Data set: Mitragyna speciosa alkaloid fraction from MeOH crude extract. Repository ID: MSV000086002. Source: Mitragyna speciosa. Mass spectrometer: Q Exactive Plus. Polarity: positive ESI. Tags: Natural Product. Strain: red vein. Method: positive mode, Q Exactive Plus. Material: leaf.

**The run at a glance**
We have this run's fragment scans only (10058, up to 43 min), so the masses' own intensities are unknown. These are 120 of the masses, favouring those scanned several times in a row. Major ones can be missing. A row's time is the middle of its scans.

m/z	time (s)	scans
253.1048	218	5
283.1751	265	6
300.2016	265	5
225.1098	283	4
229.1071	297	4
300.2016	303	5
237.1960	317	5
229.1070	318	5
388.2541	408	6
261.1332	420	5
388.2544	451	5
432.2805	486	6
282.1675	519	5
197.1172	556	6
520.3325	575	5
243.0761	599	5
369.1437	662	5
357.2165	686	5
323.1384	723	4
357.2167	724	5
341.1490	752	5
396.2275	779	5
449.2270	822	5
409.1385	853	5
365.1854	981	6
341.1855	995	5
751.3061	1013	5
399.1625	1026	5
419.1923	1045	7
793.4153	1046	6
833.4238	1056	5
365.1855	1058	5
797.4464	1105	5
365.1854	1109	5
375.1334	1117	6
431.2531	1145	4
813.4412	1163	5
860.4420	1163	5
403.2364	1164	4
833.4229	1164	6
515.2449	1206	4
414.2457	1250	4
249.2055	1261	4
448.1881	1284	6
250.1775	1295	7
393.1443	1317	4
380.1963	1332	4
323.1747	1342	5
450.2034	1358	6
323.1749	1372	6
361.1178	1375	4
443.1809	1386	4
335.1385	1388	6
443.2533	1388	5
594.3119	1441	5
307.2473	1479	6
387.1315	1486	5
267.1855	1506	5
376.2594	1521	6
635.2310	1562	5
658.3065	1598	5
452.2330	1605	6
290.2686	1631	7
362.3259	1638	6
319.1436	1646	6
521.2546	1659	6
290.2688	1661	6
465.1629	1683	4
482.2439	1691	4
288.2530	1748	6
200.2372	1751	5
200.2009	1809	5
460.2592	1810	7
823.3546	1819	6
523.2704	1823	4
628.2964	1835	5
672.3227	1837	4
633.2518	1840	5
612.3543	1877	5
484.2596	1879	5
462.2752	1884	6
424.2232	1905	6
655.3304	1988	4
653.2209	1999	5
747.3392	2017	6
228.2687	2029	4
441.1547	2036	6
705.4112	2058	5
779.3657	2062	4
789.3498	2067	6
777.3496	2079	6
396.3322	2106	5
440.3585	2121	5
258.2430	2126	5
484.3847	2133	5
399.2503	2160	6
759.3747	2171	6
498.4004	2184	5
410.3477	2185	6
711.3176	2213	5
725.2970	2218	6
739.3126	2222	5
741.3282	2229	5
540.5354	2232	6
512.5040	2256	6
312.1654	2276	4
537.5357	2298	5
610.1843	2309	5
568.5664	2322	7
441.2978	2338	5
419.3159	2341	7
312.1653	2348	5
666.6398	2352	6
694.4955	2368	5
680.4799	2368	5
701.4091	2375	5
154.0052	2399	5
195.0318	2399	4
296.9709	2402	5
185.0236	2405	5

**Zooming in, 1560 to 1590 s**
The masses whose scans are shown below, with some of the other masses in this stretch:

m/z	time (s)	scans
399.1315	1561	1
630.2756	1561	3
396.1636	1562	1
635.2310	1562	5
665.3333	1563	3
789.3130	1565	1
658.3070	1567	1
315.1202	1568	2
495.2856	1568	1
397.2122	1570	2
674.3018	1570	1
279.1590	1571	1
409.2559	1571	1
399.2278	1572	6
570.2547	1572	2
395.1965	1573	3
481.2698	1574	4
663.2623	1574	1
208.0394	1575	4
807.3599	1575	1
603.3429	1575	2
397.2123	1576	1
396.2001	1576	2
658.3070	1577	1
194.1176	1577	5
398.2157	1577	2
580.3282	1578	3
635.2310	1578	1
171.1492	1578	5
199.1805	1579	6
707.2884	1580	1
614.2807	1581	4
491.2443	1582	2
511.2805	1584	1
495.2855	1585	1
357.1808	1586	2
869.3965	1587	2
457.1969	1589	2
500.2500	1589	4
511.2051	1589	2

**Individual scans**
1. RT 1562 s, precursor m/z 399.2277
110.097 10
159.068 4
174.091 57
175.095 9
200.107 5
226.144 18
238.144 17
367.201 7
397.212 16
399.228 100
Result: [M+H]+ of C23H30N2O4. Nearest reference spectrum Mitragynine, C(=COC)(C(=O)OC)C1CC2c3[nH]c4cccc(OC)c4c3CCN2CC1CC; the fit is partial, so an isomer is as likely. Compound class: Alkaloids and derivatives > Corynanthean-type alkaloids.
Annotated peaks:
m/z 110.097 C7H12N+
m/z 174.091 C11H12NO+
m/z 200.107 C13H14NO+
m/z 226.144 C12H20NO3+
m/z 238.144 C13H20NO3+
m/z 367.201 C22H27N2O3+
m/z 399.228 precursor

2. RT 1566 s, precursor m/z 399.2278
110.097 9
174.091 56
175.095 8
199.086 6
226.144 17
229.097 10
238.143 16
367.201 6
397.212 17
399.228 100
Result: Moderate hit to Mitragynine, C(C)C1CN2CCc3c([nH]c4cccc(OC)c34)C2CC1C(=COC)C(=O)OC; C23H30N2O4 as [M+H]+. The formula is firmer than the structure. Belongs to Alkaloids and derivatives > Corynanthean-type alkaloids.
Annotated peaks:
m/z 110.097 C7H12N+
m/z 174.091 C11H12NO+
m/z 226.144 C12H20NO3+
m/z 238.143 C13H20NO3+
m/z 367.201 C22H27N2O3+
m/z 399.228 precursor

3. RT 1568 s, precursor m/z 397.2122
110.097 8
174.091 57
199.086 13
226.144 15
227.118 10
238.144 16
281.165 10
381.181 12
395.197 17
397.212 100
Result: Ion C23H29N2O4+, likely [M+H]+ of C23H28N2O4; structure open.
Possible structures for C23H28N2O4 [M+H]+ (probability):
46% Paynantheine, C=CC1CN2CCc3c([nH]c4cccc(OC)c34)C2CC1C(=COC)C(=O)OC
54% none of these
Annotated peaks:
m/z 110.097 C7H12N+
m/z 174.091 C11H12NO+
m/z 199.086 C12H11N2O+
m/z 226.144 C12H20NO3+
m/z 227.118 C14H15N2O+
m/z 238.144 C13H20NO3+
m/z 281.165 C18H21N2O+
m/z 381.181 C22H25N2O4+
m/z 397.212 precursor

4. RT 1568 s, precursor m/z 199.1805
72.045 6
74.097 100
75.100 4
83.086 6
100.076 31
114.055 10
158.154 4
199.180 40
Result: Ion C11H23N2O+, likely [M+H]+ of C11H22N2O; structure open. Likely class: Organic carbonic acids and derivatives.
Possible structures for C11H22N2O [M+H]+ (probability):
20% 3-cyclohexyl-1,1-diethylurea, CCN(CC)C(=O)NC1CCCCC1
80% none of these
Annotated peaks:
m/z 72.045 C3H6NO+
m/z 74.097 C4H12N+
m/z 83.086 C6H11+
m/z 100.076 C5H10NO+
m/z 199.180 precursor

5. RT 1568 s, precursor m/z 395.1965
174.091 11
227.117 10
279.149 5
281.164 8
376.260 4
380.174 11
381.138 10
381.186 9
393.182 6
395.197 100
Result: Ion C23H27N2O4+, likely [M+H]+ of C23H26N2O4; structure open.
Annotated peaks:
m/z 174.091 C11H12NO+
m/z 227.117 C14H15N2O+
m/z 279.149 C18H19N2O+
m/z 281.164 C18H21N2O+
m/z 380.174 C22H24N2O4+•
m/z 395.197 precursor

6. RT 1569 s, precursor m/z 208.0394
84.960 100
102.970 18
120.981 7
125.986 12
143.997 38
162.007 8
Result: Probably not a sample metabolite as such: calcium adduct ion, CaC7H10N3O2+.

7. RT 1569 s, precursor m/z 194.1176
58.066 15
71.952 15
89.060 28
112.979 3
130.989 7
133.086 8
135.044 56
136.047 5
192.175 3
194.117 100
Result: Ion formula probably C11H16NO2+. This spectrum alone may not be enough to confirm it.
Possible structures (probability):
16% (3-carboxyphenyl)methyl-trimethylazanium, C[N+](C)(C)Cc1cccc(C(=O)O)c1 as [M]+
12% (4-carboxyphenyl)methyl-trimethylazanium, C[N+](C)(C)Cc1ccc(C(=O)O)cc1 as [M]+
8% 1,3-Benzodioxolylbutanamine, CCC(N)Cc1ccc2c(c1)OCO2 as [M+H]+
64% none of these
Annotated peaks:
m/z 58.066 C3H8N+
m/z 135.044 C8H7O2+
m/z 194.117 precursor

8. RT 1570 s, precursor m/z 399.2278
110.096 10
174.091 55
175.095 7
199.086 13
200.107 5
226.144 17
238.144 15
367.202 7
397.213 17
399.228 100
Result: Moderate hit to Mitragynine, CCC1CN2CCc3c([nH]c4cccc(OC)c34)C2CC1C(=COC)C(=O)OC; C23H30N2O4 as [M+H]+. The formula is firmer than the structure. Compound class: Corynanthean-type alkaloids.
Annotated peaks:
m/z 110.096 C7H12N+
m/z 174.091 C11H12NO+
m/z 200.107 C13H14NO+
m/z 226.144 C12H20NO3+
m/z 238.144 C13H20NO3+
m/z 367.202 C22H27N2O3+
m/z 399.228 precursor

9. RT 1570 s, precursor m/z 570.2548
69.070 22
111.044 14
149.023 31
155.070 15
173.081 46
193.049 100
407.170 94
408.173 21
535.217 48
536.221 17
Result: Ion C27H40NO12+, likely [M+NH4]+ of C27H36O12; structure open.
Annotated peaks:
m/z 69.070 C5H9+
m/z 111.044 C6H7O2+
m/z 149.023 C8H5O3+
m/z 155.070 C8H11O3+
m/z 173.081 C8H13O4+
m/z 193.049 C10H9O4+
m/z 407.170 C21H27O8+
m/z 535.217 C27H35O11+

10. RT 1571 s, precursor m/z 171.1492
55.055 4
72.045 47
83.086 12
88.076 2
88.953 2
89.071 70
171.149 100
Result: Ion C9H19N2O+, likely [M+H]+ of C9H18N2O; structure open.
Possible structures for C9H18N2O [M+H]+ (probability):
14% 3-Cyclohexyl-1,1-dimethylurea, CN(C)C(=O)NC1CCCCC1
86% none of these
Annotated peaks:
m/z 55.055 C4H7+
m/z 72.045 C3H6NO+
m/z 83.086 C6H11+
m/z 89.071 C3H9N2O+
m/z 171.149 precursor

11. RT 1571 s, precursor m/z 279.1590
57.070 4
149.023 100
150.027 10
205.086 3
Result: Ion C16H23O4+, likely [M+H]+ of C16H22O4; structure open.
Annotated peaks:
m/z 57.070 C4H9+
m/z 149.023 C8H5O3+

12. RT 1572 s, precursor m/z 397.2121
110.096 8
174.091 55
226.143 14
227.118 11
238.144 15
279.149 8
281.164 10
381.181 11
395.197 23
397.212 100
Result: Ion C23H29N2O4+, likely [M+H]+ of C23H28N2O4; structure open.
Possible structures for C23H28N2O4 [M+H]+ (probability):
46% Paynantheine, C=CC1CN2CCc3c([nH]c4cccc(OC)c34)C2CC1C(=COC)C(=O)OC
54% none of these
Annotated peaks:
m/z 110.096 C7H12N+
m/z 174.091 C11H12NO+
m/z 226.143 C12H20NO3+
m/z 227.118 C14H15N2O+
m/z 238.144 C13H20NO3+
m/z 279.149 C18H19N2O+
m/z 281.164 C18H21N2O+
m/z 381.181 C22H25N2O4+
m/z 397.212 precursor

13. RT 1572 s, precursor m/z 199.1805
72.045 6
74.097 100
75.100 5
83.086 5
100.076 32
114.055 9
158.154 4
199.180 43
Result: Ion C11H23N2O+, likely [M+H]+ of C11H22N2O; structure open.
Possible structures for C11H22N2O [M+H]+ (probability):
20% 3-cyclohexyl-1,1-diethylurea, CCN(CC)C(=O)NC1CCCCC1
80% none of these
Annotated peaks:
m/z 72.045 C3H6NO+
m/z 74.097 C4H12N+
m/z 83.086 C6H11+
m/z 100.076 C5H10NO+
m/z 158.154 C9H20NO+
m/z 199.180 precursor

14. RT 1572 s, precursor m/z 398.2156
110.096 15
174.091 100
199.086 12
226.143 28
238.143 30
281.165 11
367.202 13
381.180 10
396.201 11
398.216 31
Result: Ion C23H29N2O4+, likely [M+H]+ of C23H28N2O4; structure open. The selected precursor is its M+1 isotope peak.

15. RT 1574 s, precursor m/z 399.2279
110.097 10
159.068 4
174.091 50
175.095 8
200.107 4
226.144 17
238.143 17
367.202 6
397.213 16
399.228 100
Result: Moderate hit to Mitragynine, CCC1CN2CCc3c([nH]c4cccc(OC)c34)C2CC1C(=COC)C(=O)OC; C23H30N2O4 as [M+H]+. The formula is firmer than the structure. Class: Alkaloids and derivatives / Corynanthean-type alkaloids.
Annotated peaks:
m/z 110.097 C7H12N+
m/z 174.091 C11H12NO+
m/z 200.107 C13H14NO+
m/z 226.144 C12H20NO3+
m/z 238.143 C13H20NO3+
m/z 367.202 C22H27N2O3+
m/z 399.228 precursor

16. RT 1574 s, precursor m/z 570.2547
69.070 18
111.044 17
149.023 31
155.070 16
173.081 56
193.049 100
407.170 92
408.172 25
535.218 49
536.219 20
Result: Ion C27H40NO12+, likely [M+NH4]+ of C27H36O12; structure open.
Annotated peaks:
m/z 69.070 C5H9+
m/z 111.044 C6H7O2+
m/z 149.023 C8H5O3+
m/z 155.070 C8H11O3+
m/z 173.081 C8H13O4+
m/z 193.049 C10H9O4+
m/z 407.170 C21H27O8+
m/z 535.218 C27H35O11+

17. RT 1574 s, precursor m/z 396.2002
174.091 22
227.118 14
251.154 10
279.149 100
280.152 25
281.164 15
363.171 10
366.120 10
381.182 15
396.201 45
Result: Ion C23H27N2O4+, likely [M+H]+ of C23H26N2O4; structure open. The selected precursor is its M+1 isotope peak.

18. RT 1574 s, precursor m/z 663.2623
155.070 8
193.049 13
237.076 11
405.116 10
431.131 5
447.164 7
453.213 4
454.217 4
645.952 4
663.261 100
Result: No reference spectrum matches. Formula candidates: C31H44NaO14+ 0.20.

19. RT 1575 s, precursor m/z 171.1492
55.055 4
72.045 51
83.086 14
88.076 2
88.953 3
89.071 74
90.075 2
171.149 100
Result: Ion C9H19N2O+, likely [M+H]+ of C9H18N2O; structure open.
Possible structures for C9H18N2O [M+H]+ (probability):
14% 3-Cyclohexyl-1,1-dimethylurea, CN(C)C(=O)NC1CCCCC1
86% none of these
Annotated peaks:
m/z 55.055 C4H7+
m/z 72.045 C3H6NO+
m/z 83.086 C6H11+
m/z 89.071 C3H9N2O+
m/z 171.149 precursor

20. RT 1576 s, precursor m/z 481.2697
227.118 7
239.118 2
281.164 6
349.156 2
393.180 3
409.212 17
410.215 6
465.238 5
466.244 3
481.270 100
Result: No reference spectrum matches. Formula candidates: C28H37N2O5+ 0.45.

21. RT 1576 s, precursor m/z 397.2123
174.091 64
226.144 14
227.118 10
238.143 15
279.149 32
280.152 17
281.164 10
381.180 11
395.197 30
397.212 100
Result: Ion C23H29N2O4+, likely [M+H]+ of C23H28N2O4; structure open.
Possible structures for C23H28N2O4 [M+H]+ (probability):
45% Paynantheine, C=CC1CN2CCc3c([nH]c4cccc(OC)c34)C2CC1C(=COC)C(=O)OC
55% none of these
Annotated peaks:
m/z 174.091 C11H12NO+
m/z 226.144 C12H20NO3+
m/z 227.118 C14H15N2O+
m/z 238.143 C13H20NO3+
m/z 279.149 C18H19N2O+
m/z 281.164 C18H21N2O+
m/z 381.180 C22H25N2O4+
m/z 397.212 precursor

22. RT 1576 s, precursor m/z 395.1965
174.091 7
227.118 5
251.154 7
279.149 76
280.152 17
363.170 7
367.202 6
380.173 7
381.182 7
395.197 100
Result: Ion C23H27N2O4+, likely [M+H]+ of C23H26N2O4; structure open.
Possible structures for C23H26N2O4 [M+H]+ (probability):
10% C=CC1CN2CCC3=c4c(OC)cccc4=NC3=C2CC1C(=COC)C(=O)OC
90% none of these
Annotated peaks:
m/z 174.091 C11H12NO+
m/z 227.118 C14H15N2O+
m/z 251.154 C17H19N2+
m/z 279.149 C18H19N2O+
m/z 363.170 C22H23N2O3+
m/z 367.202 C22H27N2O3+
m/z 381.182 C22H25N2O4+
m/z 395.197 precursor

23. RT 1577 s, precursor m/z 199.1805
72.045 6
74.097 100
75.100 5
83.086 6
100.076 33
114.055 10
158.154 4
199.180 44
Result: Ion C11H23N2O+, likely [M+H]+ of C11H22N2O; structure open. Likely class: Organic carbonic acids and derivatives.
Possible structures for C11H22N2O [M+H]+ (probability):
20% 3-cyclohexyl-1,1-diethylurea, CCN(CC)C(=O)NC1CCCCC1
80% none of these
Annotated peaks:
m/z 72.045 C3H6NO+
m/z 74.097 C4H12N+
m/z 83.086 C6H11+
m/z 100.076 C5H10NO+
m/z 158.154 C9H20NO+
m/z 199.180 precursor

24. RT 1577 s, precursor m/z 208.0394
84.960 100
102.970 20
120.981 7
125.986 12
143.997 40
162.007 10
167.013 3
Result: Probably not a sample metabolite as such: calcium adduct ion, CaC7H10N3O2+.

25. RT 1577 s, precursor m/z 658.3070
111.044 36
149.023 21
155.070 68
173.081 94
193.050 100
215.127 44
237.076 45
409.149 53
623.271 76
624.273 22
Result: Ion formula probably C31H48NO14+.
Annotated peaks:
m/z 111.044 C6H7O2+
m/z 149.023 C8H5O3+
m/z 155.070 C8H11O3+
m/z 173.081 C8H13O4+
m/z 193.050 C10H9O4+
m/z 215.127 C11H19O4+
m/z 237.076 C12H13O5+
m/z 409.149 C20H25O9+
m/z 623.271 C31H43O13+

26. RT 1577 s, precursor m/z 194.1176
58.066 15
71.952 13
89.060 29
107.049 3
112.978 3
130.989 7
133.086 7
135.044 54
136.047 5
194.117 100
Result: Ion formula C11H16NO2+; adduct and structure open. This scan alone may not settle the call.
Possible structures (probability):
20% (3-carboxyphenyl)methyl-trimethylazanium, C[N+](C)(C)Cc1cccc(C(=O)O)c1 as [M]+
15% (4-carboxyphenyl)methyl-trimethylazanium, C[N+](C)(C)Cc1ccc(C(=O)O)cc1 as [M]+
10% 1,3-Benzodioxolylbutanamine, CCC(N)Cc1ccc2c(c1)OCO2 as [M+H]+
55% none of these
Annotated peaks:
m/z 58.066 C3H8N+
m/z 107.049 C7H7O+
m/z 135.044 C8H7O2+
m/z 194.117 precursor

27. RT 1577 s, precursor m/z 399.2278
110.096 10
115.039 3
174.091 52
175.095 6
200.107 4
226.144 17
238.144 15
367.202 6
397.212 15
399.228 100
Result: Level 3: C23H30N2O4 | [M+H]+ | Mitragynine or isomer | CCC1CN2CCc3c([nH]c4cccc(OC)c34)C2CC1C(=COC)C(=O)OC.
Annotated peaks:
m/z 110.096 C7H12N+
m/z 174.091 C11H12NO+
m/z 200.107 C13H14NO+
m/z 226.144 C12H20NO3+
m/z 238.144 C13H20NO3+
m/z 367.202 C22H27N2O3+
m/z 399.228 precursor

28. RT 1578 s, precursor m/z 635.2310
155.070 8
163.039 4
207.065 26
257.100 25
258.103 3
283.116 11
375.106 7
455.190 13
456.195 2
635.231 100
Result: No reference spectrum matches. Formula candidates: C29H40NaO14+ 0.44.

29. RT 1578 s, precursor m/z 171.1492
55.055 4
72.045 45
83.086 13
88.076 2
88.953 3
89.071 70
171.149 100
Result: Ion C9H19N2O+, likely [M+H]+ of C9H18N2O; structure open.
Possible structures for C9H18N2O [M+H]+ (probability):
14% 3-Cyclohexyl-1,1-dimethylurea, CN(C)C(=O)NC1CCCCC1
86% none of these
Annotated peaks:
m/z 55.055 C4H7+
m/z 72.045 C3H6NO+
m/z 83.086 C6H11+
m/z 89.071 C3H9N2O+
m/z 171.149 precursor

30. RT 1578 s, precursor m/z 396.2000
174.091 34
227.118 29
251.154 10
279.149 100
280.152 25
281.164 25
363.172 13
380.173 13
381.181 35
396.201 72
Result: Ion C23H27N2O4+, likely [M+H]+ of C23H26N2O4; structure open. The selected precursor is its M+1 isotope peak.

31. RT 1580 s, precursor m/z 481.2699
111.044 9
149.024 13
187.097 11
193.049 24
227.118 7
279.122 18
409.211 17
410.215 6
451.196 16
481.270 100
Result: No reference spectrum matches. Formula candidates: C28H37N2O5+ 0.42.

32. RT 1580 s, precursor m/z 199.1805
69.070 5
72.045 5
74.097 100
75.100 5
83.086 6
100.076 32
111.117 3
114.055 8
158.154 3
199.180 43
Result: Ion C11H23N2O+, likely [M+H]+ of C11H22N2O; structure open. Likely class: Organic carbonic acids and derivatives.
Possible structures for C11H22N2O [M+H]+ (probability):
20% 3-cyclohexyl-1,1-diethylurea, CCN(CC)C(=O)NC1CCCCC1
80% none of these
Annotated peaks:
m/z 69.070 C5H9+
m/z 72.045 C3H6NO+
m/z 74.097 C4H12N+
m/z 83.086 C6H11+
m/z 100.076 C5H10NO+
m/z 199.180 precursor

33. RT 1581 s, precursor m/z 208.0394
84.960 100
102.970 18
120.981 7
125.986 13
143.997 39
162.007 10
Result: Probably not a sample metabolite as such: calcium adduct ion, CaC7H10N3O2+.

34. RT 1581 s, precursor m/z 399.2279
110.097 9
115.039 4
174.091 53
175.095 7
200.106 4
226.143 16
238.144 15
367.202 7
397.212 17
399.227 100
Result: C23H30N2O4, [M+H]+: Mitragynine or an isomer (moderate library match). CCC1CN2CCc3c([nH]c4cccc(OC)c34)C2CC1C(=COC)C(=O)OC. Compound class: Alkaloids and derivatives > Corynanthean-type alkaloids.
Annotated peaks:
m/z 110.097 C7H12N+
m/z 174.091 C11H12NO+
m/z 200.106 C13H14NO+
m/z 226.143 C12H20NO3+
m/z 238.144 C13H20NO3+
m/z 367.202 C22H27N2O3+
m/z 399.227 precursor

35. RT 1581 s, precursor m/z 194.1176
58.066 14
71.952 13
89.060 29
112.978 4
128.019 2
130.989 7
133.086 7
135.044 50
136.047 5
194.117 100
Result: Ion formula C11H16NO2+; adduct and structure open.
Possible structures (probability):
22% (3-carboxyphenyl)methyl-trimethylazanium, C[N+](C)(C)Cc1cccc(C(=O)O)c1 as [M]+
17% (4-carboxyphenyl)methyl-trimethylazanium, C[N+](C)(C)Cc1ccc(C(=O)O)cc1 as [M]+
11% 1,3-Benzodioxolylbutanamine, CCC(N)Cc1ccc2c(c1)OCO2 as [M+H]+
3% C[N+](C)(C)CC(=O)c1ccc(O)cc1 as [M]+ (in silico)
47% none of these
Annotated peaks:
m/z 58.066 C3H8N+
m/z 135.044 C8H7O2+
m/z 194.117 precursor

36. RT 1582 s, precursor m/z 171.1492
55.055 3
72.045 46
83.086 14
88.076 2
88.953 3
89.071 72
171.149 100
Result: Ion C9H19N2O+, likely [M+H]+ of C9H18N2O; structure open.
Possible structures for C9H18N2O [M+H]+ (probability):
14% 3-Cyclohexyl-1,1-dimethylurea, CN(C)C(=O)NC1CCCCC1
86% none of these
Annotated peaks:
m/z 55.055 C4H7+
m/z 72.045 C3H6NO+
m/z 83.086 C6H11+
m/z 89.071 C3H9N2O+
m/z 171.149 precursor

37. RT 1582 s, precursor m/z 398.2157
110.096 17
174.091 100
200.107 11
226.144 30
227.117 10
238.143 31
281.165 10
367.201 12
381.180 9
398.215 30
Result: Ion C23H29N2O4+, likely [M+H]+ of C23H28N2O4; structure open. The selected precursor is its M+1 isotope peak.

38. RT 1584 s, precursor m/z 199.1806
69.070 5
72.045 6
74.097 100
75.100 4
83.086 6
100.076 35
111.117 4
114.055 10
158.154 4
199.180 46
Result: Ion C11H23N2O+, likely [M+H]+ of C11H22N2O; structure open.
Possible structures for C11H22N2O [M+H]+ (probability):
20% 3-cyclohexyl-1,1-diethylurea, CCN(CC)C(=O)NC1CCCCC1
80% none of these
Annotated peaks:
m/z 69.070 C5H9+
m/z 72.045 C3H6NO+
m/z 74.097 C4H12N+
m/z 83.086 C6H11+
m/z 100.076 C5H10NO+
m/z 199.180 precursor

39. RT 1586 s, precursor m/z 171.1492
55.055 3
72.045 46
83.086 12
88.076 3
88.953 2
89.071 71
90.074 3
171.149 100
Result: Ion C9H19N2O+, likely [M+H]+ of C9H18N2O; structure open.
Possible structures for C9H18N2O [M+H]+ (probability):
14% 3-Cyclohexyl-1,1-dimethylurea, CN(C)C(=O)NC1CCCCC1
86% none of these
Annotated peaks:
m/z 55.055 C4H7+
m/z 72.045 C3H6NO+
m/z 83.086 C6H11+
m/z 89.071 C3H9N2O+
m/z 171.149 precursor

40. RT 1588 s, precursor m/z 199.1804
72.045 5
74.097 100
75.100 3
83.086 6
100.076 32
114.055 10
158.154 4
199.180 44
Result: Ion C11H23N2O+, likely [M+H]+ of C11H22N2O; structure open.
Possible structures for C11H22N2O [M+H]+ (probability):
20% 3-cyclohexyl-1,1-diethylurea, CCN(CC)C(=O)NC1CCCCC1
80% none of these
Annotated peaks:
m/z 72.045 C3H6NO+
m/z 74.097 C4H12N+
m/z 83.086 C6H11+
m/z 100.076 C5H10NO+
m/z 158.154 C9H20NO+
m/z 199.180 precursor

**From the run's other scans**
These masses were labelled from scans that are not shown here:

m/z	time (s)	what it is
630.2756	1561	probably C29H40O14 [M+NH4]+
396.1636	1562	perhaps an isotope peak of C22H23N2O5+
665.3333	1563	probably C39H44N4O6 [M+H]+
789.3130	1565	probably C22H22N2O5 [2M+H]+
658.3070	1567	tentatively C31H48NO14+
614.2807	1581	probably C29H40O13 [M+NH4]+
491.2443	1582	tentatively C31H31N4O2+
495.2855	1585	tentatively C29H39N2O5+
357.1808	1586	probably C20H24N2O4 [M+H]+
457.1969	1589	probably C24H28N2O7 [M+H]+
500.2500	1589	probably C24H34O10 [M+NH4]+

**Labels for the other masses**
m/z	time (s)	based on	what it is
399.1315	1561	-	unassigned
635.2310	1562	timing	probably [M+Na]+ of the molecule that gives 630.2756 (C29H40O14)
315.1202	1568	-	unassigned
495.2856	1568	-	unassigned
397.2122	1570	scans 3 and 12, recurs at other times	probably C23H28N2O4 [M+H]+ (perhaps background, or a peak's tail)
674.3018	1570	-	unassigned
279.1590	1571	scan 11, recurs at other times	probably C16H22O4 [M+H]+ (perhaps background, or a peak's tail)
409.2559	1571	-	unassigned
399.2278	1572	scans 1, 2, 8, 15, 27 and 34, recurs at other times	tentatively Mitragynine or an isomer, C23H30N2O4 [M+H]+ (perhaps background, or a peak's tail)
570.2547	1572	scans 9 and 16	probably C27H36O12 [M+NH4]+
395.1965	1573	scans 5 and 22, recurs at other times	probably C23H26N2O4 [M+H]+ (perhaps background, or a peak's tail)
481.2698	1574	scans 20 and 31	unassigned
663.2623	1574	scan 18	unassigned
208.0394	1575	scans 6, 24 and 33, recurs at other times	probably a calcium adduct ion (perhaps background, or a peak's tail)
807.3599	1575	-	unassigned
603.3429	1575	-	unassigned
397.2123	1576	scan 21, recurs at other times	probably C23H28N2O4 [M+H]+ (perhaps background, or a peak's tail)
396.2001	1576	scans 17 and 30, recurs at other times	perhaps an isotope peak of C23H27N2O4+ (perhaps background, or a peak's tail)
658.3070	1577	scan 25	tentatively C31H48NO14+
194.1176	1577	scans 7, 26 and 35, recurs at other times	tentatively C11H16NO2+ (perhaps background, or a peak's tail)
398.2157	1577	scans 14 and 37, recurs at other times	perhaps an isotope peak of C23H29N2O4+ (perhaps background, or a peak's tail)
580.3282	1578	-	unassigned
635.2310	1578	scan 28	unassigned
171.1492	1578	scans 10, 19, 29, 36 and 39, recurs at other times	probably C9H18N2O [M+H]+ (perhaps background, or a peak's tail)
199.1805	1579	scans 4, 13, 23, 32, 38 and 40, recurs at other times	probably C11H22N2O [M+H]+ (perhaps background, or a peak's tail)
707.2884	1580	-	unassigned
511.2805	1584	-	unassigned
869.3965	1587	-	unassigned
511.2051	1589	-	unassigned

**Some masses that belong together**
- At 1561 s, 2 masses probably come from one molecule, C29H40O14: 630.2756 [M+NH4]+ and 635.2310 [M+Na]+.